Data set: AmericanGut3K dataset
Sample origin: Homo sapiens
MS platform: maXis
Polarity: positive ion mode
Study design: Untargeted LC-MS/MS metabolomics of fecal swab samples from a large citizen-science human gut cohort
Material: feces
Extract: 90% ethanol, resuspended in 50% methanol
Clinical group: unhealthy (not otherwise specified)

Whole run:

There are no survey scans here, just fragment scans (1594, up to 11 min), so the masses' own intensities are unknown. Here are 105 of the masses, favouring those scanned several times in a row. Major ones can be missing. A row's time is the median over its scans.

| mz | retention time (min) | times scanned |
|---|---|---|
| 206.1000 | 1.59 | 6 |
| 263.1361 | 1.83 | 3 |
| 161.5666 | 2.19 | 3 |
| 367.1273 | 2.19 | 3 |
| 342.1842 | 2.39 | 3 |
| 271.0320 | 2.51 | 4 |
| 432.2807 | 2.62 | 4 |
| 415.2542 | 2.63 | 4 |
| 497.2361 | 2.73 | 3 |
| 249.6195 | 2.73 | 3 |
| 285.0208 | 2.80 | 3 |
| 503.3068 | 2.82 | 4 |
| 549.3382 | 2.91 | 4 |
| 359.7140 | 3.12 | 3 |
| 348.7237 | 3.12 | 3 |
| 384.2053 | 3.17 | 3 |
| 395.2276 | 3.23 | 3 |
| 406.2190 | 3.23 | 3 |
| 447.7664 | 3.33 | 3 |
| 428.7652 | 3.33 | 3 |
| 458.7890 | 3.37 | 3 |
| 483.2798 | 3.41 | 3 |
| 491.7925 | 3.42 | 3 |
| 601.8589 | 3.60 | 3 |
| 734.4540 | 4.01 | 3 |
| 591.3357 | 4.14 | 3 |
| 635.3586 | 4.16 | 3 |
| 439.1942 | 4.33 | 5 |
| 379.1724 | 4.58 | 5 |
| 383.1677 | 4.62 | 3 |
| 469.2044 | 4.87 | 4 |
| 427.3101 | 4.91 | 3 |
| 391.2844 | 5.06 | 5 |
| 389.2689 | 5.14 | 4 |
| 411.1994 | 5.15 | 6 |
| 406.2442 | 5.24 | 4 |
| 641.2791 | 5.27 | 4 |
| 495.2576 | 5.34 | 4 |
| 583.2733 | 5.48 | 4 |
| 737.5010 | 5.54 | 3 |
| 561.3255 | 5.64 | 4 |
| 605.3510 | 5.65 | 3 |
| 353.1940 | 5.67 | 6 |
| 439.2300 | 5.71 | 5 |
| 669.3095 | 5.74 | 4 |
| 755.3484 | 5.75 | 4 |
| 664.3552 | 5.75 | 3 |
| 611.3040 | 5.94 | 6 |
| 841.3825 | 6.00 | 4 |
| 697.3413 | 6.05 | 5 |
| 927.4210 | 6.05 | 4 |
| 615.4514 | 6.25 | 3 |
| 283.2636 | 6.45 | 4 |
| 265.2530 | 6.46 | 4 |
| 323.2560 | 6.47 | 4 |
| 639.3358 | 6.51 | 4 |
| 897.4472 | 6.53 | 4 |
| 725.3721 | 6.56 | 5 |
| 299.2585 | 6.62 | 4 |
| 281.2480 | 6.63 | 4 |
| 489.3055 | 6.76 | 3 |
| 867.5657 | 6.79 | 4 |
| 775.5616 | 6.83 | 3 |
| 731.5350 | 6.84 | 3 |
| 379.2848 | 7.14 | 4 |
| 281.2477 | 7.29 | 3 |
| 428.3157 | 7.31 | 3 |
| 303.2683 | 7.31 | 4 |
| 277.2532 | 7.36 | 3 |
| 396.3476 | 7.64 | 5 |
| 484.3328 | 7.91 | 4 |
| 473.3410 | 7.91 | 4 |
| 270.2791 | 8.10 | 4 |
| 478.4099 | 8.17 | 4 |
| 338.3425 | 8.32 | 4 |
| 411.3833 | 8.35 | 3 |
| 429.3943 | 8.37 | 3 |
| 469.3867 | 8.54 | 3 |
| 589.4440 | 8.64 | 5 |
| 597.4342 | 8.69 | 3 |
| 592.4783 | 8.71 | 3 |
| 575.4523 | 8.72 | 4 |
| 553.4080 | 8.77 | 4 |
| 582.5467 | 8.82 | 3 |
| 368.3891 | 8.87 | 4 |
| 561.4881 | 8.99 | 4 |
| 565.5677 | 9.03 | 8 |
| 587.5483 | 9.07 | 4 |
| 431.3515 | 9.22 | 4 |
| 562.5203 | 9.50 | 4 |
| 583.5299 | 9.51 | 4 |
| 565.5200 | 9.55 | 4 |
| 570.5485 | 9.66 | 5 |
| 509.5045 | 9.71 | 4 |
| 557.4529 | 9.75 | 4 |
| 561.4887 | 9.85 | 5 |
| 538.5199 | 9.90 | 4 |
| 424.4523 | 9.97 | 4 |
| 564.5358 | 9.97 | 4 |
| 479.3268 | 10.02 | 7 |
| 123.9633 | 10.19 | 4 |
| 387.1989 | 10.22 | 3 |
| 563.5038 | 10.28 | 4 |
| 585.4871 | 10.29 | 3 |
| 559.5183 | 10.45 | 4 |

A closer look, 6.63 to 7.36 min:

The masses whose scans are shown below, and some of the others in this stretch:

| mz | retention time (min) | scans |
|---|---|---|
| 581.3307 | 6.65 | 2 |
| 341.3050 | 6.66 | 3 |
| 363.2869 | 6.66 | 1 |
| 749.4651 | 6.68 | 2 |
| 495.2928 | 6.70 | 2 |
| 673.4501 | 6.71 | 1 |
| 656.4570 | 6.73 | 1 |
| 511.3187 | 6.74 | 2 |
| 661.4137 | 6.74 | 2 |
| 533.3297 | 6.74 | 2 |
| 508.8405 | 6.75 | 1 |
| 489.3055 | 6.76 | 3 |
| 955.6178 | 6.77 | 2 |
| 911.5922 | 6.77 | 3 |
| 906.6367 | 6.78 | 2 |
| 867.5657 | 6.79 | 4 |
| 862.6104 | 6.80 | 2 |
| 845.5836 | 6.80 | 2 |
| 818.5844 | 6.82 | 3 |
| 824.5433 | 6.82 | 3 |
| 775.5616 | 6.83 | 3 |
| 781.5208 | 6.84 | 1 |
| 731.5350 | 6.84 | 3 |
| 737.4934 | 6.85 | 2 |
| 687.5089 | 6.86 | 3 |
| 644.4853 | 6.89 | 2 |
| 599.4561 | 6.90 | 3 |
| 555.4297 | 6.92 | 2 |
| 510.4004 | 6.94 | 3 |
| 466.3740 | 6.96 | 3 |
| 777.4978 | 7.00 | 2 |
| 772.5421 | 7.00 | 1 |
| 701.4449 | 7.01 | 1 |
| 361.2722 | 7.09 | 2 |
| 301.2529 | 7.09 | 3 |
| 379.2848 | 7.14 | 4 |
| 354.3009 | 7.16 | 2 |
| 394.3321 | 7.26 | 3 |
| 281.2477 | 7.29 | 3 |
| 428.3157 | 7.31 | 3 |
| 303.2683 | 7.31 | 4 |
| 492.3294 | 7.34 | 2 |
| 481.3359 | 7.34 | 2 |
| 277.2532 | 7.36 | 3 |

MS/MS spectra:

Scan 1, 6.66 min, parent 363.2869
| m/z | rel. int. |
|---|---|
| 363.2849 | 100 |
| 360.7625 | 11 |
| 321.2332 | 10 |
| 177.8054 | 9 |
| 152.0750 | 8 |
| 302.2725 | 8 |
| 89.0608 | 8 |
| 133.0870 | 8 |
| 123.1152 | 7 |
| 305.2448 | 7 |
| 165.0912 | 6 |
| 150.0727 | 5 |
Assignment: Ion formula C21H40NaO3+; adduct and structure open. Another ion of the same compound would help confirm this.

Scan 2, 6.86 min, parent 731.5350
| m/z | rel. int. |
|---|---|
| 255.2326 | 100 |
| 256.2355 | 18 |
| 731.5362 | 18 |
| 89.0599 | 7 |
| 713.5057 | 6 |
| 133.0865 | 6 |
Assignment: Tentative composition C37H77O13+. What was isolated is the M+2 isotope of that ion. Estimated probability 0.75.

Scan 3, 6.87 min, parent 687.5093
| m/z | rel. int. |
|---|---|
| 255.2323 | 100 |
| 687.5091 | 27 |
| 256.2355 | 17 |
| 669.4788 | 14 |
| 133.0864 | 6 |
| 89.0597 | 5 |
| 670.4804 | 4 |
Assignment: Tentative composition C35H73O12+. What was isolated is the M+2 isotope of that ion. Estimated probability 0.70.

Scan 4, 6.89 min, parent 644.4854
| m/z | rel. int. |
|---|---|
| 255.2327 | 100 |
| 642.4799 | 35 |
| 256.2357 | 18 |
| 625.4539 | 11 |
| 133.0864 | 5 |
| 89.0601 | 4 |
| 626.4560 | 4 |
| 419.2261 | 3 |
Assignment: Tentative composition C34H71KNO7+. Another ion of the same compound would help confirm this. Estimated probability 0.73.
Annotated peaks:
255.2327 C16H31O2+

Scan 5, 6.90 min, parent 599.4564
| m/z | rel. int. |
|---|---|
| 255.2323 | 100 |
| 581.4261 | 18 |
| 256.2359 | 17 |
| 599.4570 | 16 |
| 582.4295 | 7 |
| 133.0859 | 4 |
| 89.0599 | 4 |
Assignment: Tentative composition C31H65O10+. What was isolated is the M+2 isotope of that ion. Estimated probability 0.66.

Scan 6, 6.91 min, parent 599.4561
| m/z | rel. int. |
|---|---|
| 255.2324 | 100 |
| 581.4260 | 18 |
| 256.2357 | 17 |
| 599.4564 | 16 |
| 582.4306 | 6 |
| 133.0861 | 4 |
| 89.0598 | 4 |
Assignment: Tentative composition C31H65O10+. What was isolated is the M+2 isotope of that ion. Estimated probability 0.65.

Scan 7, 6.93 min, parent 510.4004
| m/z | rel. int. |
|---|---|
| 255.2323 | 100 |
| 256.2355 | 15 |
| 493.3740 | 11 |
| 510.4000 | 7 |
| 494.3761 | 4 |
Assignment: Tentatively CCCCCCCCCCCCCC(=O)OCCOCCOCCOCCOCCOCCO or a related isomer (C26H52O8, [M+NH4]+). Estimated probability 0.60.
Annotated peaks:
510.4000 C26H56NO8+ (precursor)
493.3740 C26H53O8+ (loss of NH3)
255.2323 C16H31O2+

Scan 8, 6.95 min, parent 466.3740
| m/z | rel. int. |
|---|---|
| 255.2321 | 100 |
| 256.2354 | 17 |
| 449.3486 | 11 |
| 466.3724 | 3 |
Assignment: Tentatively CCCCCCCCCCCCCC(=O)OCCOCCOCCOCCOCCO or a related isomer (C24H48O7, [M+NH4]+). Estimated probability 0.67.
Annotated peaks:
466.3724 C24H52NO7+ (precursor)
449.3486 C24H49O7+ (loss of NH3)
255.2321 C16H31O2+

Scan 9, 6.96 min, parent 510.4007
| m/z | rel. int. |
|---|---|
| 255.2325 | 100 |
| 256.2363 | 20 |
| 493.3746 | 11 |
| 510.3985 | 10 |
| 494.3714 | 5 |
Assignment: Tentatively CCCCCCCCCCCCCC(=O)OCCOCCOCCOCCOCCOCCO or a related isomer (C26H52O8, [M+NH4]+). Estimated probability 0.60.
Annotated peaks:
510.3985 C26H56NO8+ (precursor)
494.3714 C25H52NO8+ (loss of CH4)
493.3746 C26H53O8+ (loss of NH3)
255.2325 C16H31O2+

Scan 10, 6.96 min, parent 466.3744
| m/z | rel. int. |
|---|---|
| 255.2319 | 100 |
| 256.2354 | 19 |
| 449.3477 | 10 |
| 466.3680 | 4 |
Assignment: Tentatively CCCCCCCCCCCCCC(=O)OCCOCCOCCOCCOCCO or a related isomer (C24H48O7, [M+NH4]+). Estimated probability 0.67.
Annotated peaks:
449.3477 C24H49O7+ (loss of NH3)
255.2319 C16H31O2+

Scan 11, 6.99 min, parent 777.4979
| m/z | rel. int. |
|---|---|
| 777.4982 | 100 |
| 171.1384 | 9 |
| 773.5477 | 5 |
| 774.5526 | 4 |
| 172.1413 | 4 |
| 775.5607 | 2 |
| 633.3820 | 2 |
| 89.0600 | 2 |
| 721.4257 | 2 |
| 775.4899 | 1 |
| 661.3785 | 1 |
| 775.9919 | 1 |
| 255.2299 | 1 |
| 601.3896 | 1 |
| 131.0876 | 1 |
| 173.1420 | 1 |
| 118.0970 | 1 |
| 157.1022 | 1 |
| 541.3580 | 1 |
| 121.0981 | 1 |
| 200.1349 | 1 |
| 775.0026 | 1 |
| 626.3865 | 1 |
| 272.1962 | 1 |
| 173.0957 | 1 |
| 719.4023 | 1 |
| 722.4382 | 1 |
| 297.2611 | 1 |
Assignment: Tentative composition C38H74NaO14+.

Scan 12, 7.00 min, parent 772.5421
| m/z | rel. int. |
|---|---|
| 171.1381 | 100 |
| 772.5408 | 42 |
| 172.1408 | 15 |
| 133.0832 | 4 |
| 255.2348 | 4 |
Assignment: Tentatively CCCCCCCC(=O)OCCOCCOCCOCCOCCOCCOCCOCCOCCOCCOCCOC(=O)CCCCCCC or a related isomer (C38H74O14, [M+NH4]+). A better scan would help confirm this. Estimated probability 0.52.
Chance of each structure for C38H74O14 [M+NH4]+:
0.23 CCCCCCCC(=O)OCCOCCOCCOCCOCCOCCOCCOCCOCCOCCOCCOC(=O)CCCCCCC
0.19 CCCCCCCCCC(=O)OCCOCCOCCOCCOCCOCCOCCOCCOCCOCCOCCOC(=O)CCCCC
0.11 CCCCCCCC(=O)OCCOCCOCCOCCOCCOCCOCCOCCOCCOCCOCCOC(=O)C(CC)CCCC
0.04 CCCCC(CC)C(=O)OCCOCCOCCOCCOCCOCCOCCOCCOCCOCCOCCOC(=O)C(CC)CCCC
0.43 something else
Annotated peaks:
772.5408 C38H78NO14+ (precursor)
171.1381 C10H19O2+

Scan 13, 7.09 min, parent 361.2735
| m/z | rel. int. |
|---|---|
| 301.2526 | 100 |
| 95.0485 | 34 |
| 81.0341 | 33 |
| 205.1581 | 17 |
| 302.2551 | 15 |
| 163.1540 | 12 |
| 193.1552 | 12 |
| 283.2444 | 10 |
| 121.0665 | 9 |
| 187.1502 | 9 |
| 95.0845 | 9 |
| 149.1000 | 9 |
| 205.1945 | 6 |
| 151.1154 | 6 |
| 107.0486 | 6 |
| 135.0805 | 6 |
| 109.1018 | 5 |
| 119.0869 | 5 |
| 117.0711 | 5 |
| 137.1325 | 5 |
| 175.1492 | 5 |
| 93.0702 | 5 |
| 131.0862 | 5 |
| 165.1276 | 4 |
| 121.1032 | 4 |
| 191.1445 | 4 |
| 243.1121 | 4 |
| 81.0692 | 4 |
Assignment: Tentative composition C23H37O3+. Estimated probability 0.78.
Annotated peaks:
301.2526 C21H33O+ (loss of C2H4O2)
205.1945 C15H25+ (loss of C8H12O3)
205.1581 C14H21O+ (loss of C9H16O2)
191.1445 C13H19O+ (loss of C10H18O2)
175.1492 C13H19+ (loss of C10H18O3)
165.1276 C11H17O+ (loss of C12H20O2)
137.1325 C10H17+
135.0805 C9H11O+
131.0862 C10H11+
117.0711 C9H9+
109.1018 C8H13+
107.0486 C7H7O+
95.0485 C6H7O+
93.0702 C7H9+
81.0692 C6H9+
81.0341 C5H5O+

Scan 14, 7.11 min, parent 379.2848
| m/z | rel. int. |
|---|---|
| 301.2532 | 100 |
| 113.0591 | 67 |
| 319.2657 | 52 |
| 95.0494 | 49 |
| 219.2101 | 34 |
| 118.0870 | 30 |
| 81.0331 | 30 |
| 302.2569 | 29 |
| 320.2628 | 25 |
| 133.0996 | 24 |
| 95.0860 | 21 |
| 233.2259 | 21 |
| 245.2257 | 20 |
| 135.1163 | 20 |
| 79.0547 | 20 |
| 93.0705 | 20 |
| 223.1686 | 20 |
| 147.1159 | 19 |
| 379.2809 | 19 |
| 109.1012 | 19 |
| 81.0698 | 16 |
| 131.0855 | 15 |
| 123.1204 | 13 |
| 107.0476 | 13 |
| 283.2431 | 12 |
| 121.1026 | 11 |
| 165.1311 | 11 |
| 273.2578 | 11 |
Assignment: Ion C23H39O4+, likely [M+H]+ of C23H38O4; structure open. Estimated probability 0.84.
Chance of each structure for C23H38O4 [M+H]+:
0.51 Persenone A, CCCCCC=CCC=CCCCCCC=CC(=O)CC(O)COC(C)=O
0.49 something else
Annotated peaks:
379.2809 C23H39O4+ (precursor)
319.2657 C21H35O2+ (loss of C2H4O2)
301.2532 C21H33O+ (loss of C2H6O3)
283.2431 C21H31+
273.2578 C20H33+ (loss of C3H6O4)
245.2257 C18H29+ (loss of C5H10O4)
233.2259 C17H29+ (loss of C6H10O4)
223.1686 C14H23O2+ (loss of C9H16O2)
219.2101 C16H27+ (loss of C7H12O4)
135.1163 C10H15+
131.0855 C10H11+
113.0591 C6H9O2+
109.1012 C8H13+
95.0860 C7H11+
95.0494 C6H7O+
93.0705 C7H9+
81.0698 C6H9+
81.0331 C5H5O+
79.0547 C6H7+

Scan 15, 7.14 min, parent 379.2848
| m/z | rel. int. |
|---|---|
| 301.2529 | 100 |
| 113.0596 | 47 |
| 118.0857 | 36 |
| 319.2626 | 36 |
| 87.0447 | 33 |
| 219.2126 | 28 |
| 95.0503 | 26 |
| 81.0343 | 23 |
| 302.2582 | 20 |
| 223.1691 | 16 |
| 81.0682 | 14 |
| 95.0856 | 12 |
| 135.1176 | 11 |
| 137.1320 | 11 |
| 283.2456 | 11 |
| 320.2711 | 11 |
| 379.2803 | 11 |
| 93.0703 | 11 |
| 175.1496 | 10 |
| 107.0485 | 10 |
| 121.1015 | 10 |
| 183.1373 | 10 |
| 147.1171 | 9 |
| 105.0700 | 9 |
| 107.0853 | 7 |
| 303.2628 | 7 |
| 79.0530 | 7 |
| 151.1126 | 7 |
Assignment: Ion C23H39O4+, likely [M+H]+ of C23H38O4; structure open. Estimated probability 0.85.
Chance of each structure for C23H38O4 [M+H]+:
0.51 Persenone A, CCCCCC=CCC=CCCCCCC=CC(=O)CC(O)COC(C)=O
0.49 something else
Annotated peaks:
320.2711 C21H36O2+•
319.2626 C21H35O2+ (loss of C2H4O2)
301.2529 C21H33O+ (loss of C2H6O3)
223.1691 C14H23O2+ (loss of C9H16O2)
183.1373 C11H19O2+ (loss of C12H20O2)
151.1126 C10H15O+
147.1171 C11H15+
137.1320 C10H17+
135.1176 C10H15+
121.1015 C9H13+
113.0596 C6H9O2+
107.0853 C8H11+
107.0485 C7H7O+
105.0700 C8H9+
95.0856 C7H11+
95.0503 C6H7O+
93.0703 C7H9+
87.0447 C4H7O2+
81.0343 C5H5O+

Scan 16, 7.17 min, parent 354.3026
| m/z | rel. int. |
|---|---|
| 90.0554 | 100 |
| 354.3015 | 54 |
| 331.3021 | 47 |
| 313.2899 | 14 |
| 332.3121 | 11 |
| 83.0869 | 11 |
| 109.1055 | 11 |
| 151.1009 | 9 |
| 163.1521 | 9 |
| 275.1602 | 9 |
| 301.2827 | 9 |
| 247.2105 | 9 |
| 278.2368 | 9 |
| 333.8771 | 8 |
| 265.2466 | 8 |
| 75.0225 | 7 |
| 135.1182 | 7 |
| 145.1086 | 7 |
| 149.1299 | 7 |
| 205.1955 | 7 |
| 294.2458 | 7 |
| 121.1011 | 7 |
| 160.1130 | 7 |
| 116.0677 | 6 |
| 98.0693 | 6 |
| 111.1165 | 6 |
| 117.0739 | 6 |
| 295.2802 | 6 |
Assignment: Ion formula C21H40NO3+; adduct and structure open. A better scan would help confirm this. Estimated probability 0.94.
Annotated peaks:
354.3015 C21H40NO3+ (precursor)
205.1955 C15H25+ (loss of C6H15NO3)
160.1130 C11H14N+
121.1011 C9H13+
111.1165 C8H15+
90.0554 C3H8NO2+

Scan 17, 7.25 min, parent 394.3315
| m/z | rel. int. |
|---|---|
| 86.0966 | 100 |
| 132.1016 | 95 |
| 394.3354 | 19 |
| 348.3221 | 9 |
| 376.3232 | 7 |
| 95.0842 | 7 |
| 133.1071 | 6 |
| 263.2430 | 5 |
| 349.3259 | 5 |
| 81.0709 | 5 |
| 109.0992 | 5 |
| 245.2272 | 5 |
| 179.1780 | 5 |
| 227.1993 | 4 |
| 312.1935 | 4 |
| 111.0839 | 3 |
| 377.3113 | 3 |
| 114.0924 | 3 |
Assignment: Tentatively the lipid FA 18:2 amide of leucine (C24H43NO3, [M+H]+). Estimated probability 0.64.
Annotated peaks:
394.3354 C24H44NO3+ (precursor)
376.3232 C24H42NO2+ (loss of H2O)
245.2272 C18H29+ (loss of C6H15NO3)
132.1016 C6H14NO2+
86.0966 C5H12N+
81.0709 C6H9+

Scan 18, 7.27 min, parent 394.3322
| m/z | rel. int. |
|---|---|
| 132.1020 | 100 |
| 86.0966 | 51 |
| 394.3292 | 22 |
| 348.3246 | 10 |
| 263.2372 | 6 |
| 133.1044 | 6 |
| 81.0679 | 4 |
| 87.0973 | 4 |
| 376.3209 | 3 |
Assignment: Tentatively the lipid FA 18:2 amide of leucine (C24H43NO3, [M+H]+). Estimated probability 0.65.
Annotated peaks:
394.3292 C24H44NO3+ (precursor)
348.3246 C23H42NO+ (loss of CH2O2)
263.2372 C18H31O+ (loss of C6H13NO2)
132.1020 C6H14NO2+
86.0966 C5H12N+

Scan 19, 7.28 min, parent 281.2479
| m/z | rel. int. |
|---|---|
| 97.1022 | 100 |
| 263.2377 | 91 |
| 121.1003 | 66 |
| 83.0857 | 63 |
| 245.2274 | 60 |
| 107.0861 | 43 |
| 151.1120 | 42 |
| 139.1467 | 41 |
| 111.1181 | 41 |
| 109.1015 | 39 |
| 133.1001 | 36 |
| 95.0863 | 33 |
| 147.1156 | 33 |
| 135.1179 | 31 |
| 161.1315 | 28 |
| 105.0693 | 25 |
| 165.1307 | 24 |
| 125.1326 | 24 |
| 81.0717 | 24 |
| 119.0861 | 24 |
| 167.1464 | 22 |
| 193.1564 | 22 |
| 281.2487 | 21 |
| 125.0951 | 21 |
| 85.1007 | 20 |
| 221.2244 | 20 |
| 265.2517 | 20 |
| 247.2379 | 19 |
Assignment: Ion C18H33O2+, likely [M+H]+ of C18H32O2; structure open. Estimated probability 0.82. Class: Fatty Acyls.
Annotated peaks:
281.2487 C18H33O2+ (precursor)
263.2377 C18H31O+ (loss of H2O)
245.2274 C18H29+ (loss of 2 H2O)
151.1120 C10H15O+ (loss of C8H18O)
135.1179 C10H15+ (loss of C8H18O2)
125.1326 C9H17+ (loss of C9H16O2)
119.0861 C9H11+
109.1015 C8H13+ (loss of C10H20O2)
107.0861 C8H11+ (loss of C10H22O2)
105.0693 C8H9+
97.1022 C7H13+ (loss of C11H20O2)
95.0863 C7H11+ (loss of C11H22O2)
85.1007 C6H13+ (loss of C12H20O2)
83.0857 C6H11+ (loss of C12H22O2)

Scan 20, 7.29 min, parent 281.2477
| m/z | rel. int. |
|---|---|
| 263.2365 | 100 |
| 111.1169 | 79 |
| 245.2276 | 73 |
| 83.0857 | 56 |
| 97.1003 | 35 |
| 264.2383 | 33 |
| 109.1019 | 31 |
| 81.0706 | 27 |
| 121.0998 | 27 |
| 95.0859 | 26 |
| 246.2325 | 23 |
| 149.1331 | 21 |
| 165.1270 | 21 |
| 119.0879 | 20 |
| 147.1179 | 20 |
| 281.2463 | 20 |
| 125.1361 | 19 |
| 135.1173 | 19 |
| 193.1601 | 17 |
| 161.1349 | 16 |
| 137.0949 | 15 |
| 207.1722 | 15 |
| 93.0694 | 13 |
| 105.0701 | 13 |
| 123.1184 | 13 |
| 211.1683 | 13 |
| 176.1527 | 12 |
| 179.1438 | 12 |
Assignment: Ion C18H33O2+, likely [M+H]+ of C18H32O2; structure open. Estimated probability 0.82.
Annotated peaks:
281.2463 C18H33O2+ (precursor)
263.2365 C18H31O+ (loss of H2O)
245.2276 C18H29+ (loss of 2 H2O)
211.1683 C13H23O2+ (loss of C5H10)
193.1601 C13H21O+ (loss of C5H12O)
179.1438 C12H19O+ (loss of C6H14O)
165.1270 C11H17O+ (loss of C7H16O)
149.1331 C11H17+ (loss of C7H16O2)
147.1179 C11H15+
135.1173 C10H15+ (loss of C8H18O2)
111.1169 C8H15+ (loss of C10H18O2)
109.1019 C8H13+ (loss of C10H20O2)
105.0701 C8H9+
97.1003 C7H13+ (loss of C11H20O2)
95.0859 C7H11+ (loss of C11H22O2)
93.0694 C7H9+ (loss of C11H24O2)
83.0857 C6H11+ (loss of C12H22O2)
81.0706 C6H9+

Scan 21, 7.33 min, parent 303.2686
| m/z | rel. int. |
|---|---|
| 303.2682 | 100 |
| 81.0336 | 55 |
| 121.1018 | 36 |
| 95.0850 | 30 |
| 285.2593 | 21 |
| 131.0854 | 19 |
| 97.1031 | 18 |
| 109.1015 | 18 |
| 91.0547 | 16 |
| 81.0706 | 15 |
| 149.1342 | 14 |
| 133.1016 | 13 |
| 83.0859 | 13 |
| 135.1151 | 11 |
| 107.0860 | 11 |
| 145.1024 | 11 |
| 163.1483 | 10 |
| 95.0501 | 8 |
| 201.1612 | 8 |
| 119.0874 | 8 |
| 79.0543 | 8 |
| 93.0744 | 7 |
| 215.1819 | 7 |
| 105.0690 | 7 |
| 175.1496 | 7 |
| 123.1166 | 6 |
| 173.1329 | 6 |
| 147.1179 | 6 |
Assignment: Ion formula C21H35O+; adduct and structure open. A better scan would help confirm this. Estimated probability 0.97.
Chance of each structure for C21H34O [M+H]+:
0.12 CCC1CCC2C3CCC4CC(=O)CCC4(C)C3CCC12C
0.11 CCC1CCC2C3CCC4CCCC(=O)C4(C)C3CCC12C
0.09 CCC1C(=O)CC2C3CCC4CCCCC4(C)C3CCC12C
0.68 something else
Annotated peaks:
303.2682 C21H35O+ (precursor)
285.2593 C21H33+ (loss of H2O)
175.1496 C13H19+ (loss of C8H16O)
173.1329 C13H17+ (loss of C8H18O)
163.1483 C12H19+ (loss of C9H16O)
147.1179 C11H15+ (loss of C10H20O)
145.1024 C11H13+ (loss of C10H22O)
131.0854 C10H11+ (loss of C11H24O)
123.1166 C9H15+ (loss of C12H20O)
121.1018 C9H13+ (loss of C12H22O)
109.1015 C8H13+ (loss of C13H22O)
107.0860 C8H11+ (loss of C13H24O)
105.0690 C8H9+ (loss of C13H26O)
95.0850 C7H11+
95.0501 C6H7O+
91.0547 C7H7+
83.0859 C6H11+
81.0706 C6H9+
81.0336 C5H5O+
79.0543 C6H7+

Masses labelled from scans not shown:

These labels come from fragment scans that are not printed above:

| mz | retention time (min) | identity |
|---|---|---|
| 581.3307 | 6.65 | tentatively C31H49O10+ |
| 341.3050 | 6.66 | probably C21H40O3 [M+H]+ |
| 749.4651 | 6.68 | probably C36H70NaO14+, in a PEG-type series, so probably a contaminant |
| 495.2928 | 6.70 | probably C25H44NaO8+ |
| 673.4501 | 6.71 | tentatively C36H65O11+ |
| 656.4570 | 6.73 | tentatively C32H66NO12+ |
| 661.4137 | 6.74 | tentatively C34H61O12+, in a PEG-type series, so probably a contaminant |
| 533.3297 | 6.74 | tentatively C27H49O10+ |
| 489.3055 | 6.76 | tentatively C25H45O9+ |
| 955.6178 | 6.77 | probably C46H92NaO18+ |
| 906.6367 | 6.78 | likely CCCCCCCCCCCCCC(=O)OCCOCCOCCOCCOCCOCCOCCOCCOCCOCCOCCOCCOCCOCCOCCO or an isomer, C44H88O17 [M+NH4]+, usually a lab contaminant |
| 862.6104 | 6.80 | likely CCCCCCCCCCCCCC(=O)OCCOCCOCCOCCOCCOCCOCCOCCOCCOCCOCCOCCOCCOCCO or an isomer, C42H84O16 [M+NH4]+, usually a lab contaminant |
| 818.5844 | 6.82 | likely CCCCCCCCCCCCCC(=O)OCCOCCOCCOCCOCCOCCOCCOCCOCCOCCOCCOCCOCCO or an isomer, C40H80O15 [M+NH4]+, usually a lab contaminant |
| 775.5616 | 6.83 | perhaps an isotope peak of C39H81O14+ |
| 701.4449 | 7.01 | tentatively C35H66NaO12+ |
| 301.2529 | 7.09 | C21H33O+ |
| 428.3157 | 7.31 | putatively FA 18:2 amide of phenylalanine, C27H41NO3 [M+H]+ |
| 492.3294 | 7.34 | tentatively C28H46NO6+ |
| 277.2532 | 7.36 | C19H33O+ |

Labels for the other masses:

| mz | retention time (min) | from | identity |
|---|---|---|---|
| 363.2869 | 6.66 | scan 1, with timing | probably [M+Na]+ of the molecule that gives 341.3050 (C21H40O3) |
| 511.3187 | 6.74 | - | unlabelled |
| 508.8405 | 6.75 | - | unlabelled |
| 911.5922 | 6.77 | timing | probably [M+Na]+ of the molecule that gives 906.6367 (C44H88O17), usually a lab contaminant |
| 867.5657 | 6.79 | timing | probably [M+Na]+ of the molecule that gives 862.6104 (C42H84O16), usually a lab contaminant |
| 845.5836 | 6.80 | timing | probably [M+H]+ of the molecule that gives 862.6104 (C42H84O16), usually a lab contaminant |
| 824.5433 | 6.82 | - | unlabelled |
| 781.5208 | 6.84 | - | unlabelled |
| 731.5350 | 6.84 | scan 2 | perhaps an isotope peak of C37H77O13+ |
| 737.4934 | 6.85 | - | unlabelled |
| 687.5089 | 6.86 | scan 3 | perhaps an isotope peak of C35H73O12+ |
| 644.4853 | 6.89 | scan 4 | tentatively C34H71KNO7+ |
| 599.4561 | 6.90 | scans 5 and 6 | perhaps an isotope peak of C31H65O10+ |
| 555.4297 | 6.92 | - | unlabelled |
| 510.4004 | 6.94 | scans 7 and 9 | tentatively CCCCCCCCCCCCCC(=O)OCCOCCOCCOCCOCCOCCO or an isomer, C26H52O8 [M+NH4]+, usually a lab contaminant |
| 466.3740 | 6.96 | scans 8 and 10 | tentatively CCCCCCCCCCCCCC(=O)OCCOCCOCCOCCOCCO or an isomer, C24H48O7 [M+NH4]+, usually a lab contaminant |
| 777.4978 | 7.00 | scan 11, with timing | probably [M+Na]+ of the molecule that gives 772.5421 (C38H74O14), usually a lab contaminant |
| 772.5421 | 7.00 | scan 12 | tentatively CCCCCCCC(=O)OCCOCCOCCOCCOCCOCCOCCOCCOCCOCCOCCOC(=O)CCCCCCC or an isomer, C38H74O14 [M+NH4]+, usually a lab contaminant |
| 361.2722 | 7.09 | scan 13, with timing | probably [M+H-H2O]+ of the molecule that gives 379.2848 (C23H38O4) |
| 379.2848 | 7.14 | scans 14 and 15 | probably C23H38O4 [M+H]+ |
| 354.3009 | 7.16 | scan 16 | probably C21H40NO3+ |
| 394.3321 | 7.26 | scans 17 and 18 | tentatively FA 18:2 amide of leucine, C24H43NO3 [M+H]+ |
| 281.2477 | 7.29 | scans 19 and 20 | probably C18H32O2 [M+H]+ |
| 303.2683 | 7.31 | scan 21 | probably C21H35O+ |
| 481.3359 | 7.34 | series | likely a PEG-type polymer or detergent, one of a series with steps of C2H4O |

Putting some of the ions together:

- At 6.66 min, 2 masses probably come from one molecule, C21H40O3: 341.3050 [M+H]+ and 363.2869 [M+Na]+.
- At 6.78 min, 2 masses probably come from one molecule, likely CCCCCCCCCCCCCC(=O)OCCOCCOCCOCCOCCOCCOCCOCCOCCOCCOCCOCCOCCOCCOCCO or an isomer (C44H88O17), usually a lab contaminant: 906.6367 [M+NH4]+ and 911.5922 [M+Na]+.
- At 6.80 min, 3 masses probably come from one molecule, likely CCCCCCCCCCCCCC(=O)OCCOCCOCCOCCOCCOCCOCCOCCOCCOCCOCCOCCOCCOCCO or an isomer (C42H84O16), usually a lab contaminant: 862.6104 [M+NH4]+, 845.5836 [M+H]+ and 867.5657 [M+Na]+.
- At 7.00 min, 2 masses probably come from one molecule, tentatively CCCCCCCC(=O)OCCOCCOCCOCCOCCOCCOCCOCCOCCOCCOCCOC(=O)CCCCCCC or an isomer (C38H74O14), usually a lab contaminant: 772.5421 [M+NH4]+ and 777.4978 [M+Na]+.
- At 7.14 min, 2 masses probably come from one molecule, C23H38O4: 379.2848 [M+H]+ and 361.2722 [M+H-H2O]+.